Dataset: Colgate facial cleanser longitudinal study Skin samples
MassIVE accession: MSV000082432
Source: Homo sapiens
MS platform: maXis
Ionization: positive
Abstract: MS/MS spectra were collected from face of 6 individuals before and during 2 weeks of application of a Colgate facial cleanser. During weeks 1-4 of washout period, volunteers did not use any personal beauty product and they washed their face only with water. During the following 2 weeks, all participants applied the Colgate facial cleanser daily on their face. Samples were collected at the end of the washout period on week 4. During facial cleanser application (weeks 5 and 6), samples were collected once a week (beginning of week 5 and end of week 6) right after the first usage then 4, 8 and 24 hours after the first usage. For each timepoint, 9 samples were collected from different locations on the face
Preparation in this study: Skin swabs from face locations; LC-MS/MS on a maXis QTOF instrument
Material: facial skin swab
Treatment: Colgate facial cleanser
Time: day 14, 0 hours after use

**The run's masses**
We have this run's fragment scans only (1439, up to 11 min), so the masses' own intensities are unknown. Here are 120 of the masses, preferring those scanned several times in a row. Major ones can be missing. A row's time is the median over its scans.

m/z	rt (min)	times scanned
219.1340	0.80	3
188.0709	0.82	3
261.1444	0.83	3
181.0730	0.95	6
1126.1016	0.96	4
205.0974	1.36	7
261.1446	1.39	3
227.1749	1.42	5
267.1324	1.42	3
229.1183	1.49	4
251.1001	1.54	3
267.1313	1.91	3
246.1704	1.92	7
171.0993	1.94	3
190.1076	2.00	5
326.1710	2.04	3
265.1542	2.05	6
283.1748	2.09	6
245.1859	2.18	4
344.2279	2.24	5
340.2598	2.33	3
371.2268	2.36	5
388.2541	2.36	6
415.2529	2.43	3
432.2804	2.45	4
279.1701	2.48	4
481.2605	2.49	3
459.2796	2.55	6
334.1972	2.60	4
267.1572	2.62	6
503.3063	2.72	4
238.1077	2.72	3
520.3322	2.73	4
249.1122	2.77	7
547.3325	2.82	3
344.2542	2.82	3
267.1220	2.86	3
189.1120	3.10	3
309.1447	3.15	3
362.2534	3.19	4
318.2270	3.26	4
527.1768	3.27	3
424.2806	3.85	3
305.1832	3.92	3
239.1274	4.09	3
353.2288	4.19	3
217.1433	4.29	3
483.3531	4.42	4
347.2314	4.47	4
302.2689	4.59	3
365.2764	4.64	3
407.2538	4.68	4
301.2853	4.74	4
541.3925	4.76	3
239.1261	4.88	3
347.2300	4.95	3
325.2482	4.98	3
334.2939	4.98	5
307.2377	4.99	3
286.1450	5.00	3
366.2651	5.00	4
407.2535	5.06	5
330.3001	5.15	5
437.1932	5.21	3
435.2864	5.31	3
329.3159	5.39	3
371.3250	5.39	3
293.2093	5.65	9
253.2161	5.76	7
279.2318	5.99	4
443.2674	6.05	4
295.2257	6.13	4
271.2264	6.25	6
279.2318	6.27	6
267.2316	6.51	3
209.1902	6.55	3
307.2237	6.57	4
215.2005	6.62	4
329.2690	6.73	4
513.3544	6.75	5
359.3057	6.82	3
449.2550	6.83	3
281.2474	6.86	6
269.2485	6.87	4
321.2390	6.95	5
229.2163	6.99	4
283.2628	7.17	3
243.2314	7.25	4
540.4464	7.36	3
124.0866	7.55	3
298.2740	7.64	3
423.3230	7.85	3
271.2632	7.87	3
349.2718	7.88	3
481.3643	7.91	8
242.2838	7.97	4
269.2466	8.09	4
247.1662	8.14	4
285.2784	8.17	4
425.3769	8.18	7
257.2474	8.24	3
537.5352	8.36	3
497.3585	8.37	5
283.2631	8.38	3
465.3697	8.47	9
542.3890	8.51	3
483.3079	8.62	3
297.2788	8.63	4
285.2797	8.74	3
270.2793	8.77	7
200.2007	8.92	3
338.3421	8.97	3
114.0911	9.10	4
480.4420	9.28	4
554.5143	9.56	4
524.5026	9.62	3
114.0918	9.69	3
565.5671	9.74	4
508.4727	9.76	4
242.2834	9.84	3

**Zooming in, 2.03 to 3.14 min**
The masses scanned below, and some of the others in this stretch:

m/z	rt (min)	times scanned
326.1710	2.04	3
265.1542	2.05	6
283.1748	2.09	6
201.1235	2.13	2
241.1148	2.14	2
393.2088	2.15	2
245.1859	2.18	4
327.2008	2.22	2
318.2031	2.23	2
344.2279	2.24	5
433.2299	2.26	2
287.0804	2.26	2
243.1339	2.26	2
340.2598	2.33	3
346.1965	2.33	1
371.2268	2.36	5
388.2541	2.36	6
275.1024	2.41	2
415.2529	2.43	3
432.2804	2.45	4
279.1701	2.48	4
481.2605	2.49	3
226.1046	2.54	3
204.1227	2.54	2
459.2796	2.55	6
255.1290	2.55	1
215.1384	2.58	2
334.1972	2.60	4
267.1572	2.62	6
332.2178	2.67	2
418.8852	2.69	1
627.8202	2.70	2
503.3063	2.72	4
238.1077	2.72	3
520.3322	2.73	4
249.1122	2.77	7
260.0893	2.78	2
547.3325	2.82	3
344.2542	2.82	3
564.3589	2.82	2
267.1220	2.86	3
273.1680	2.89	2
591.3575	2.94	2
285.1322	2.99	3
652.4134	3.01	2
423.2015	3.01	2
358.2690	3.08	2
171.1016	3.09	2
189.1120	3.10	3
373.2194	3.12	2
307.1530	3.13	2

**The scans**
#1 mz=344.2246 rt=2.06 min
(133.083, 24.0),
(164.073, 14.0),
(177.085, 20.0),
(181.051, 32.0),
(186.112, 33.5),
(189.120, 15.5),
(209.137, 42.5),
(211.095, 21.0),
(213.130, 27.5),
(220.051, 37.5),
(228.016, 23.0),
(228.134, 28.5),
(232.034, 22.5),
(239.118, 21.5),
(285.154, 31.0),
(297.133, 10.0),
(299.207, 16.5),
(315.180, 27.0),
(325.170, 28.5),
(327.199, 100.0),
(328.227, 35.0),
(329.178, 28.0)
Best ion formula, uncertain: C14H34NO8+. A better scan would help confirm this.

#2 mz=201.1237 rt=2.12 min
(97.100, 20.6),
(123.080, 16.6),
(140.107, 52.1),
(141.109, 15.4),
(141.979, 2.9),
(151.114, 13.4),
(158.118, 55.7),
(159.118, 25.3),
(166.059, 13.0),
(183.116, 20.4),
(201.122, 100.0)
Ion C9H17N2O3+, likely [M+H]+ of C9H16N2O3; structure open. Confidence 0.86.
Fragment ions: 97.100 C7H13+ | 123.080 C8H11O+ loss of CH6N2O2 | 140.107 C8H14NO+ loss of CH3NO2 | 158.118 C8H16NO2+ loss of HNCO | 201.122 precursor

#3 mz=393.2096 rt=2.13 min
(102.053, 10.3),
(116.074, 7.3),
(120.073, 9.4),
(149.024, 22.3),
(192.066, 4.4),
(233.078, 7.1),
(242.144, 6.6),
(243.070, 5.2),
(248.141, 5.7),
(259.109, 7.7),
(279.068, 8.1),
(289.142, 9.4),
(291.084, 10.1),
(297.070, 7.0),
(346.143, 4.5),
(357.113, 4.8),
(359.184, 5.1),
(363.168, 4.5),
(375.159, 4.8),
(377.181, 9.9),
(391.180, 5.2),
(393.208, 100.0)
Composition C16H34NaO9+; not identified further. Another ion of the same compound would help confirm this.

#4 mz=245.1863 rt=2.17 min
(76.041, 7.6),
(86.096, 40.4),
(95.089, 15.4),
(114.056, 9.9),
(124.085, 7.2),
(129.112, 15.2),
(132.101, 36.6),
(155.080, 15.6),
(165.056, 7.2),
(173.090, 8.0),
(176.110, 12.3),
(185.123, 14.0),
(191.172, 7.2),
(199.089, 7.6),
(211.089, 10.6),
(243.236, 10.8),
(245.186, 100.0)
Ion C12H25N2O3+, likely [M+H]+ of C12H24N2O3; structure open.

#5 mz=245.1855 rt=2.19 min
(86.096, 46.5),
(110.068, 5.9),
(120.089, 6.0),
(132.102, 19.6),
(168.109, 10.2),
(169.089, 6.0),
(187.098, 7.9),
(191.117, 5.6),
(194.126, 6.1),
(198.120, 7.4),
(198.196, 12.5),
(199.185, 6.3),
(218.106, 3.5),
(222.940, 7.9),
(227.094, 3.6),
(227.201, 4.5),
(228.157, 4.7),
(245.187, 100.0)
Ion C12H25N2O3+, likely [M+H]+ of C12H24N2O3; structure open.

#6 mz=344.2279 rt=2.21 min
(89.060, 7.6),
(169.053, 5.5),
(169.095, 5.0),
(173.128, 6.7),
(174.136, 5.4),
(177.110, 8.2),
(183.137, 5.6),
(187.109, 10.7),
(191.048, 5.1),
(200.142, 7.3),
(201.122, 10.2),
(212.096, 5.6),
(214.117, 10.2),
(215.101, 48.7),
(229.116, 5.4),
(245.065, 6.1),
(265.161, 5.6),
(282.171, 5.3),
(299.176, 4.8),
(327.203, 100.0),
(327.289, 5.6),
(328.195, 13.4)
[M+NH4]+ of C14H30O8; best candidate, uncertain: heptaethylene glycol, OCCOCCOCCOCCOCCOCCOCCO. A better scan would help confirm this. Confidence 0.57.
Ranked candidates for C14H30O8 [M+NH4]+: 0.57 heptaethylene glycol, OCCOCCOCCOCCOCCOCCOCCO | 0.43 not listed
Fragment ions: 89.060 C4H9O2+ | 183.137 C11H19O2+ | 327.203 C14H31O8+ loss of NH3 | 328.195 C13H30NO8+ loss of CH4

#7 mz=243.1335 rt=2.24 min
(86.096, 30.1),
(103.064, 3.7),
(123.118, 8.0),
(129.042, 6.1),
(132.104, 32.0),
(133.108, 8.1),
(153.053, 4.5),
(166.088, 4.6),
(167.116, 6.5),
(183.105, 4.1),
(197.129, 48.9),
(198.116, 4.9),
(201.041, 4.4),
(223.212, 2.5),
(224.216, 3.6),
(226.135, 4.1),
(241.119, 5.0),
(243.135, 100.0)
Ion C11H19N2O4+, likely [M+H]+ of C11H18N2O4; structure open. A better scan would help confirm this. Confidence 0.92.
Ranked candidates for C11H18N2O4 [M+H]+: 0.33 Pyroglutamylleucine, CC(C)CC(NC(=O)C1CCC(=O)N1)C(=O)O | 0.20 PyroglutamylIsoleucine, CCC(C)C(NC(=O)C1CCC(=O)N1)C(=O)O | 0.47 not listed
Fragment ions: 86.096 C5H12N+ | 123.118 C9H15+ | 197.129 C10H17N2O2+ loss of CH2O2 | 243.135 precursor

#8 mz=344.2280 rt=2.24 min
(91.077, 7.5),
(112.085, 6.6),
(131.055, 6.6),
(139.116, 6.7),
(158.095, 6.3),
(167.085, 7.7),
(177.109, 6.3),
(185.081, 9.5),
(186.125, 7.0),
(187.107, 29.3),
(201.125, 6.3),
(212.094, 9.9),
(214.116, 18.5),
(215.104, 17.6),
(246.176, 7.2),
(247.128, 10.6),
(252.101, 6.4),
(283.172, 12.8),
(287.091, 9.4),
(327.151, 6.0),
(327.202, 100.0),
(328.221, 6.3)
[M+NH4]+ of C14H30O8; best candidate, uncertain: heptaethylene glycol, OCCOCCOCCOCCOCCOCCOCCO. A better scan would help confirm this. Confidence 0.57.
Ranked candidates for C14H30O8 [M+NH4]+: 0.57 heptaethylene glycol, OCCOCCOCCOCCOCCOCCOCCO | 0.43 not listed
Fragment ions: 158.095 C11H12N+ | 167.085 C13H11+ | 185.081 C9H13O4+ | 327.202 C14H31O8+ loss of NH3

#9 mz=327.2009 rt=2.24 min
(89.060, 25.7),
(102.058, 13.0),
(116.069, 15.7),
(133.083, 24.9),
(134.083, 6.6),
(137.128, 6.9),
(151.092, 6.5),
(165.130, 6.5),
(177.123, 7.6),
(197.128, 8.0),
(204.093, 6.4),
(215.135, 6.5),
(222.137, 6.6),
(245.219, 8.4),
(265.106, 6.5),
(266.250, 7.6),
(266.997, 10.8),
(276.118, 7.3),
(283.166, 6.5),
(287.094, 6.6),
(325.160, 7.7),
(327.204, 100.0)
Elutes with scan 6, and the two masses fit one molecule, C14H30O8, as [M+NH4]+ there and [M+H]+ here. [M+H]+ of C14H30O8; best candidate, uncertain: heptaethylene glycol, OCCOCCOCCOCCOCCOCCOCCO.

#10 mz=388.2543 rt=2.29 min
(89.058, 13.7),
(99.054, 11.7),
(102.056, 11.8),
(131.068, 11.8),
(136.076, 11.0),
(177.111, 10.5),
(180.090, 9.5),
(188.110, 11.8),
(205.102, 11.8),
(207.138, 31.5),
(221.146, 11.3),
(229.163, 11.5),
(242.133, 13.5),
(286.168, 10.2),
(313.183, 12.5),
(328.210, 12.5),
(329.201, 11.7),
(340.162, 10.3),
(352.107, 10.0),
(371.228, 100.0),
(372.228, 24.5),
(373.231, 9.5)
Best ion formula, uncertain: C20H35N3NaO3+. A better scan would help confirm this. Confidence 0.71.
Ranked candidates for C20H35N3O3 [M+Na]+: 0.10 CCOC(=O)N1CCCC(N2CCC(C(=O)NC3(C)CCC3)CC2)CC1 | 0.04 C14:0 N-Acyl Histidine, CCCCCCCCCCCCCC(=O)NC(Cc1cnc[nH]1)C(=O)O | 0.86 not listed
Fragment ions: 99.054 C2H8N2NaO+ | 102.056 C4H8NO2+ | 136.076 C8H10NO+ | 205.102 C16H13+ | 207.138 C13H19O2+ | 371.228 C20H32N2NaO3+ loss of NH3 | 372.228 C19H31N3NaO3+ loss of CH4

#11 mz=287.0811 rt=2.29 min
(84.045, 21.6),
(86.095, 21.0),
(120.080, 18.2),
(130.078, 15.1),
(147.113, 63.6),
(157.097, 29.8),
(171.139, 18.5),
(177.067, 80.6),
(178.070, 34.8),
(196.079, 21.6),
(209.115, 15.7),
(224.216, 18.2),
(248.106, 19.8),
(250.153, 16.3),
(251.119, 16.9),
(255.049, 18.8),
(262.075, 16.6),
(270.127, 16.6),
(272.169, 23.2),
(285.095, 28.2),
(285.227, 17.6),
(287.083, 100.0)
By mass alone: 120.080 C8H10N+, 86.095 C5H12N+, 84.045 C4H6NO+.

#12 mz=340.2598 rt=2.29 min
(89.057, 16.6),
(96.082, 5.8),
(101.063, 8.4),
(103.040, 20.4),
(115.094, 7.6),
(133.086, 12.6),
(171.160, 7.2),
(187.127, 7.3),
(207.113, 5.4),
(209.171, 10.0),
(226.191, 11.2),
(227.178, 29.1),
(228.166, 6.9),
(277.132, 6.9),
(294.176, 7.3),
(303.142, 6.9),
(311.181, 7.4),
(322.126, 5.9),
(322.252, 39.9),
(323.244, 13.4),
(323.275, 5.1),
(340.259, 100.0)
Best ion formula, uncertain: C18H34N3O3+. A better scan would help confirm this.

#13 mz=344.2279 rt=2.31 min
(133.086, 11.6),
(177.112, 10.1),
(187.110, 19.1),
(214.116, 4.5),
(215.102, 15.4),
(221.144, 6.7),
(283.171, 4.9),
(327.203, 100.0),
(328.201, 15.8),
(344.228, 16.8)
[M+NH4]+ of C14H30O8; best candidate, uncertain: heptaethylene glycol, OCCOCCOCCOCCOCCOCCOCCO. A better scan would help confirm this. Confidence 0.56.
Ranked candidates for C14H30O8 [M+NH4]+: 0.56 heptaethylene glycol, OCCOCCOCCOCCOCCOCCOCCO | 0.44 not listed
Fragment ions: 133.086 C6H13O3+ | 177.112 C8H17O4+ | 327.203 C14H31O8+ loss of NH3 | 344.228 precursor

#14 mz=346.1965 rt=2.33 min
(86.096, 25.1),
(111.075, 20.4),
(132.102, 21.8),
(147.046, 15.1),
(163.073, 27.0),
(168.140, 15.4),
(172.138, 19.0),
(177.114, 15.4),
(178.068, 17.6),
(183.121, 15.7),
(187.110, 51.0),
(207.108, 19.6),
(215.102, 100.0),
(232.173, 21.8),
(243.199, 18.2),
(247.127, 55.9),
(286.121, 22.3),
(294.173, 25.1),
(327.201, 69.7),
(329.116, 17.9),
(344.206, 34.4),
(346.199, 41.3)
By mass alone: 86.096 C5H12N+.

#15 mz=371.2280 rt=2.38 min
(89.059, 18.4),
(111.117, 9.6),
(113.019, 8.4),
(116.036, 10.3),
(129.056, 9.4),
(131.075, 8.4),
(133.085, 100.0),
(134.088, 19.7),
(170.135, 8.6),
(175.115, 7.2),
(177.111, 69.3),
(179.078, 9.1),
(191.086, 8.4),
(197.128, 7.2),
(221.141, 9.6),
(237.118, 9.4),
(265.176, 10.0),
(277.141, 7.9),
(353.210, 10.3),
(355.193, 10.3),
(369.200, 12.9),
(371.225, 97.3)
Composition C16H35O9+; not identified further. Confidence 0.96.
Fragment ions: 89.059 C4H9O2+ | 111.117 C8H15+ | 133.085 C6H13O3+ | 177.111 C8H17O4+ | 355.193 C15H31O9+ loss of CH4 | 371.225 precursor

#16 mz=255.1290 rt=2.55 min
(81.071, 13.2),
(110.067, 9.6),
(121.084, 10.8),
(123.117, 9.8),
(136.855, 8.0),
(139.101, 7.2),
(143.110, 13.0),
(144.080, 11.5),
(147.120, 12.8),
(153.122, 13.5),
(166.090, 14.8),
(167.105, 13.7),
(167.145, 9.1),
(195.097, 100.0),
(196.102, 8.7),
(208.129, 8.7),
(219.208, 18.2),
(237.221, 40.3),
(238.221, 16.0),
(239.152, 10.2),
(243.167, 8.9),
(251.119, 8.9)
No confident match or formula.

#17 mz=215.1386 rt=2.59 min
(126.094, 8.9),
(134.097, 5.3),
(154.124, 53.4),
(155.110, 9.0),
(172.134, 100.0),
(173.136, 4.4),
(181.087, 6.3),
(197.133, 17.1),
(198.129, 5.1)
Ion C10H19N2O3+, likely [M+H]+ of C10H18N2O3; structure open. Confidence 0.99.
Ranked candidates for C10H18N2O3 [M+H]+: 0.39 Dethiobiotin, CC1NC(=O)NC1CCCCCC(=O)O | 0.16 2-[1-[(carbamoylamino)methyl]cyclohexyl]acetic acid, NC(=O)NCC1(CC(=O)O)CCCCC1 | 0.45 not listed
Fragment ions: 134.097 C9H12N+ | 154.124 C9H16NO+ loss of CH3NO2 | 172.134 C9H18NO2+ loss of HNCO

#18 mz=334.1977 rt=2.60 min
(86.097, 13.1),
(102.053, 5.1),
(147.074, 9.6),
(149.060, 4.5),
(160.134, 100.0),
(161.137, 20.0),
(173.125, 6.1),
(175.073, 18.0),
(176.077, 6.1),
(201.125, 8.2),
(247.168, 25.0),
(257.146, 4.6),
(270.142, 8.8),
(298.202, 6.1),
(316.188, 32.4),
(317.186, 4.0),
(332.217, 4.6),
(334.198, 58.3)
Ion C14H28N3O6+, likely [M+H]+ of C14H27N3O6; structure open. Confidence 0.95. Likely class: Polypeptides.
Ranked candidates for C14H27N3O6 [M+H]+: 0.12 CCOC(=O)C(CC(C)C)NC(=O)C(CO)NC(=O)C(N)CO (in silico) | 0.88 not listed
Fragment ions: 86.097 C5H12N+ | 149.060 C9H9O2+ | 160.134 C8H18NO2+ | 201.125 C9H17N2O3+ | 270.142 C12H20N3O4+ | 316.188 C14H26N3O5+ loss of H2O | 334.198 precursor

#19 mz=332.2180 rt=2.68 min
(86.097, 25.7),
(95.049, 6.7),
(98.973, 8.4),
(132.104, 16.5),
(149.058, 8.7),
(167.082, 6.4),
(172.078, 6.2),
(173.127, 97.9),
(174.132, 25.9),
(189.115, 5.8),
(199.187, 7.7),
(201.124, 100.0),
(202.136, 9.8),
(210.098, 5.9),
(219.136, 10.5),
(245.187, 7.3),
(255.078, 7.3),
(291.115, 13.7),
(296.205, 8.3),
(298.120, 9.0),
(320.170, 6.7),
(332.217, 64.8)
Ion C15H30N3O5+, likely [M+H]+ of C15H29N3O5; structure open. Confidence 0.93. Likely class: Carboxylic acids and derivatives.
Ranked candidates for C15H29N3O5 [M+H]+: 0.23 Ser-Leu-Leu, CC(C)CC(NC(=O)C(CC(C)C)NC(=O)C(N)CO)C(=O)O | 0.09 Ser-Leu-Ile, CCC(C)C(NC(=O)C(CC(C)C)NC(=O)C(N)CO)C(=O)O | 0.07 Ser-Ile-Leu, CCC(C)C(NC(=O)C(N)CO)C(=O)NC(CC(C)C)C(=O)O | 0.05 Ser-Ile-Ile, CCC(C)C(NC(=O)C(NC(=O)C(N)CO)C(C)CC)C(=O)O | 0.56 not listed
Fragment ions: 86.097 C5H12N+ | 95.049 C6H7O+ | 167.082 C8H11N2O2+ | 173.127 C8H17N2O2+ | 201.124 C9H17N2O3+ | 245.187 C12H25N2O3+ loss of C3H5NO2 | 332.217 precursor

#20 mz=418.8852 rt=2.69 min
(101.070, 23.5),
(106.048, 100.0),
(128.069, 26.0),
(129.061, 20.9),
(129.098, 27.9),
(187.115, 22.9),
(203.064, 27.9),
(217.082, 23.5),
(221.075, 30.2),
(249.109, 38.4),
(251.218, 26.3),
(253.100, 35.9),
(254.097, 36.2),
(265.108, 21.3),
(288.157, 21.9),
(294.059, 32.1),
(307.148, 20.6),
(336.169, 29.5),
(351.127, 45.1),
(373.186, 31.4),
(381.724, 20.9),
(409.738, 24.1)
By mass alone: 106.048 C3H8NO3+, 101.070 C4H9N2O+.

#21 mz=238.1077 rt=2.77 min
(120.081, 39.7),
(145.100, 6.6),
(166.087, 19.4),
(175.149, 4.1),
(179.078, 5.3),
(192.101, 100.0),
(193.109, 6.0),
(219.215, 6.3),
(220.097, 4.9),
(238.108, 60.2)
Composition C12H16NO4+; not identified further. Confidence 1.00. Likely class: Carboxylic acids and derivatives.
Fragment ions: 120.081 C8H10N+ | 145.100 C11H13+ loss of CH3NO4 | 166.087 C9H12NO2+ loss of C3H4O2 | 192.101 C11H14NO2+ loss of CH2O2 | 220.097 C12H14NO3+ loss of H2O | 238.108 precursor

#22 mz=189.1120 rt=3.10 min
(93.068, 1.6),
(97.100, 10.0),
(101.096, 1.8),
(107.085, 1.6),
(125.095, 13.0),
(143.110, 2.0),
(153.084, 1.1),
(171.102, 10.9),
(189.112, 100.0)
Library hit: Azelaic acid; C9H16O4; [M+H]+; O=C(O)CCCCCCCC(=O)O. Lipid shorthand: FA 9:1;O2. (Fatty Acyls).
Fragment ions: 97.100 C7H13+ loss of C2H4O4 | 107.085 C8H11+ | 125.095 C8H13O+ loss of CH2O2 + H2O | 171.102 C9H15O3+ loss of H2O | 189.112 precursor

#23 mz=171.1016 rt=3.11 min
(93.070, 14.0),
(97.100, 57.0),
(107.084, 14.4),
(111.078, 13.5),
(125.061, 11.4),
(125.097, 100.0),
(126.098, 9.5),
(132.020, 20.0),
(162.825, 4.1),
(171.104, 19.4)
Comes out with scan 22, and together they fit one molecule, C9H16O4, as [M+H]+ there and [M+H-H2O]+ here. That would make the ion C9H15O3+.
Ranked candidates for C9H14O3 [M+H]+: 0.05 3-butyl-3-methyloxolane-2,5-dione, CCCCC1(C)CC(=O)OC1=O | 0.05 3,3,4,4-tetramethyloxane-2,6-dione, CC1(C)CC(=O)OC(=O)C1(C)C | 0.03 3-methyl-3-propyloxane-2,6-dione, CCCC1(C)CCC(=O)OC1=O | 0.87 not listed
Fragment ions: 93.070 C7H9+ loss of C2H6O3 | 97.100 C7H13+ loss of C2H2O3 | 125.097 C8H13O+ loss of CH2O2

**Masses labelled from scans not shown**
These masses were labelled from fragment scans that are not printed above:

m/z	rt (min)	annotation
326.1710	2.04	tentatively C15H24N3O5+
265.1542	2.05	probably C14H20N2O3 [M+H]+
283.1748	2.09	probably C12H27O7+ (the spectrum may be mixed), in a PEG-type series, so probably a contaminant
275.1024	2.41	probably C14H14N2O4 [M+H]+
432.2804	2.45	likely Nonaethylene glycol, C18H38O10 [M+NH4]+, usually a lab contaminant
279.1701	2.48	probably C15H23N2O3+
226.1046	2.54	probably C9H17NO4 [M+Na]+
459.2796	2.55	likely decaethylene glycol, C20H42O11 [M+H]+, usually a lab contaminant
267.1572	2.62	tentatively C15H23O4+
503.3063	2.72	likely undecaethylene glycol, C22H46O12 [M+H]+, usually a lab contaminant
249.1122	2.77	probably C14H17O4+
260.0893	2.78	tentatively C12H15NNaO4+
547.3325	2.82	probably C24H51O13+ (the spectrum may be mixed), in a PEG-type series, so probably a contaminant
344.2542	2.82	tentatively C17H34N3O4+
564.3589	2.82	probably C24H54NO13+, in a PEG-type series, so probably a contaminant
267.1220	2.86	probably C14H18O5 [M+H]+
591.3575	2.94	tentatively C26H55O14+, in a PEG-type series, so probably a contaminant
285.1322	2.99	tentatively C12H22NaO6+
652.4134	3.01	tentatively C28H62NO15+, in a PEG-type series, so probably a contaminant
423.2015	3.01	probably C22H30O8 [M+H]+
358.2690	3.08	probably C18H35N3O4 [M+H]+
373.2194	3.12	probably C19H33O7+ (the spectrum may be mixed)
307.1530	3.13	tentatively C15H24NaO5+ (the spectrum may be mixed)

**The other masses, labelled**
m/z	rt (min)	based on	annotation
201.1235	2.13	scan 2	probably C9H16N2O3 [M+H]+
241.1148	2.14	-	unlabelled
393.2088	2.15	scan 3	probably C16H34NaO9+
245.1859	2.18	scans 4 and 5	probably C12H24N2O3 [M+H]+
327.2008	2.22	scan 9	tentatively heptaethylene glycol, C14H30O8 [M+H]+, usually a lab contaminant
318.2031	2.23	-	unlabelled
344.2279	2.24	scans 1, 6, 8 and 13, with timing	probably [M+NH4]+ of the molecule that gives 327.2008 (tentatively heptaethylene glycol), usually a lab contaminant
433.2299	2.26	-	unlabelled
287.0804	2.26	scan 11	unlabelled
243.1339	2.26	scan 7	probably C11H18N2O4 [M+H]+
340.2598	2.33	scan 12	tentatively C18H34N3O3+
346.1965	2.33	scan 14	unlabelled
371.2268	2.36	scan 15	C16H35O9+, in a PEG-type series, so probably a contaminant
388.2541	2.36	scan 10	tentatively C20H35N3NaO3+
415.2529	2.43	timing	probably [M+H]+ of the molecule that gives 432.2804 (likely Nonaethylene glycol), usually a lab contaminant
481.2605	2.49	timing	probably [M+Na]+ of the molecule that gives 459.2796 (likely decaethylene glycol), usually a lab contaminant
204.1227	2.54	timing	probably [M+H]+ of the molecule that gives 226.1046 (C9H17NO4)
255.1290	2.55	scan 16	unlabelled
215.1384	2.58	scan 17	probably C10H18N2O3 [M+H]+
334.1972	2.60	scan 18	probably C14H27N3O6 [M+H]+
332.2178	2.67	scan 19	probably C15H29N3O5 [M+H]+
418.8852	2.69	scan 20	unlabelled
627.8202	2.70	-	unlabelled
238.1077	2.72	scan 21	C12H16NO4+
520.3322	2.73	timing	probably [M+NH4]+ of the molecule that gives 503.3063 (likely undecaethylene glycol), usually a lab contaminant
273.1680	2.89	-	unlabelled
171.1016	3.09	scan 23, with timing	probably [M+H-H2O]+ of the molecule that gives 189.1120 (putatively Azelaic acid)
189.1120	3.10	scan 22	putatively Azelaic acid, C9H16O4 [M+H]+

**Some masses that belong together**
- At 2.22 min, 2 masses probably come from one molecule, tentatively heptaethylene glycol (C14H30O8), usually a lab contaminant: 327.2008 [M+H]+ and 344.2279 [M+NH4]+.
- At 2.45 min, 2 masses probably come from one molecule, likely Nonaethylene glycol (C18H38O10), usually a lab contaminant: 432.2804 [M+NH4]+ and 415.2529 [M+H]+.
- At 2.54 min, 2 masses probably come from one molecule, C9H17NO4: 226.1046 [M+Na]+ and 204.1227 [M+H]+.
- At 2.55 min, 2 masses probably come from one molecule, likely decaethylene glycol (C20H42O11), usually a lab contaminant: 459.2796 [M+H]+ and 481.2605 [M+Na]+.
- At 2.72 min, 2 masses probably come from one molecule, likely undecaethylene glycol (C22H46O12), usually a lab contaminant: 503.3063 [M+H]+ and 520.3322 [M+NH4]+.
- At 3.10 min, 2 masses probably come from one molecule, putatively Azelaic acid (C9H16O4): 189.1120 [M+H]+ and 171.1016 [M+H-H2O]+.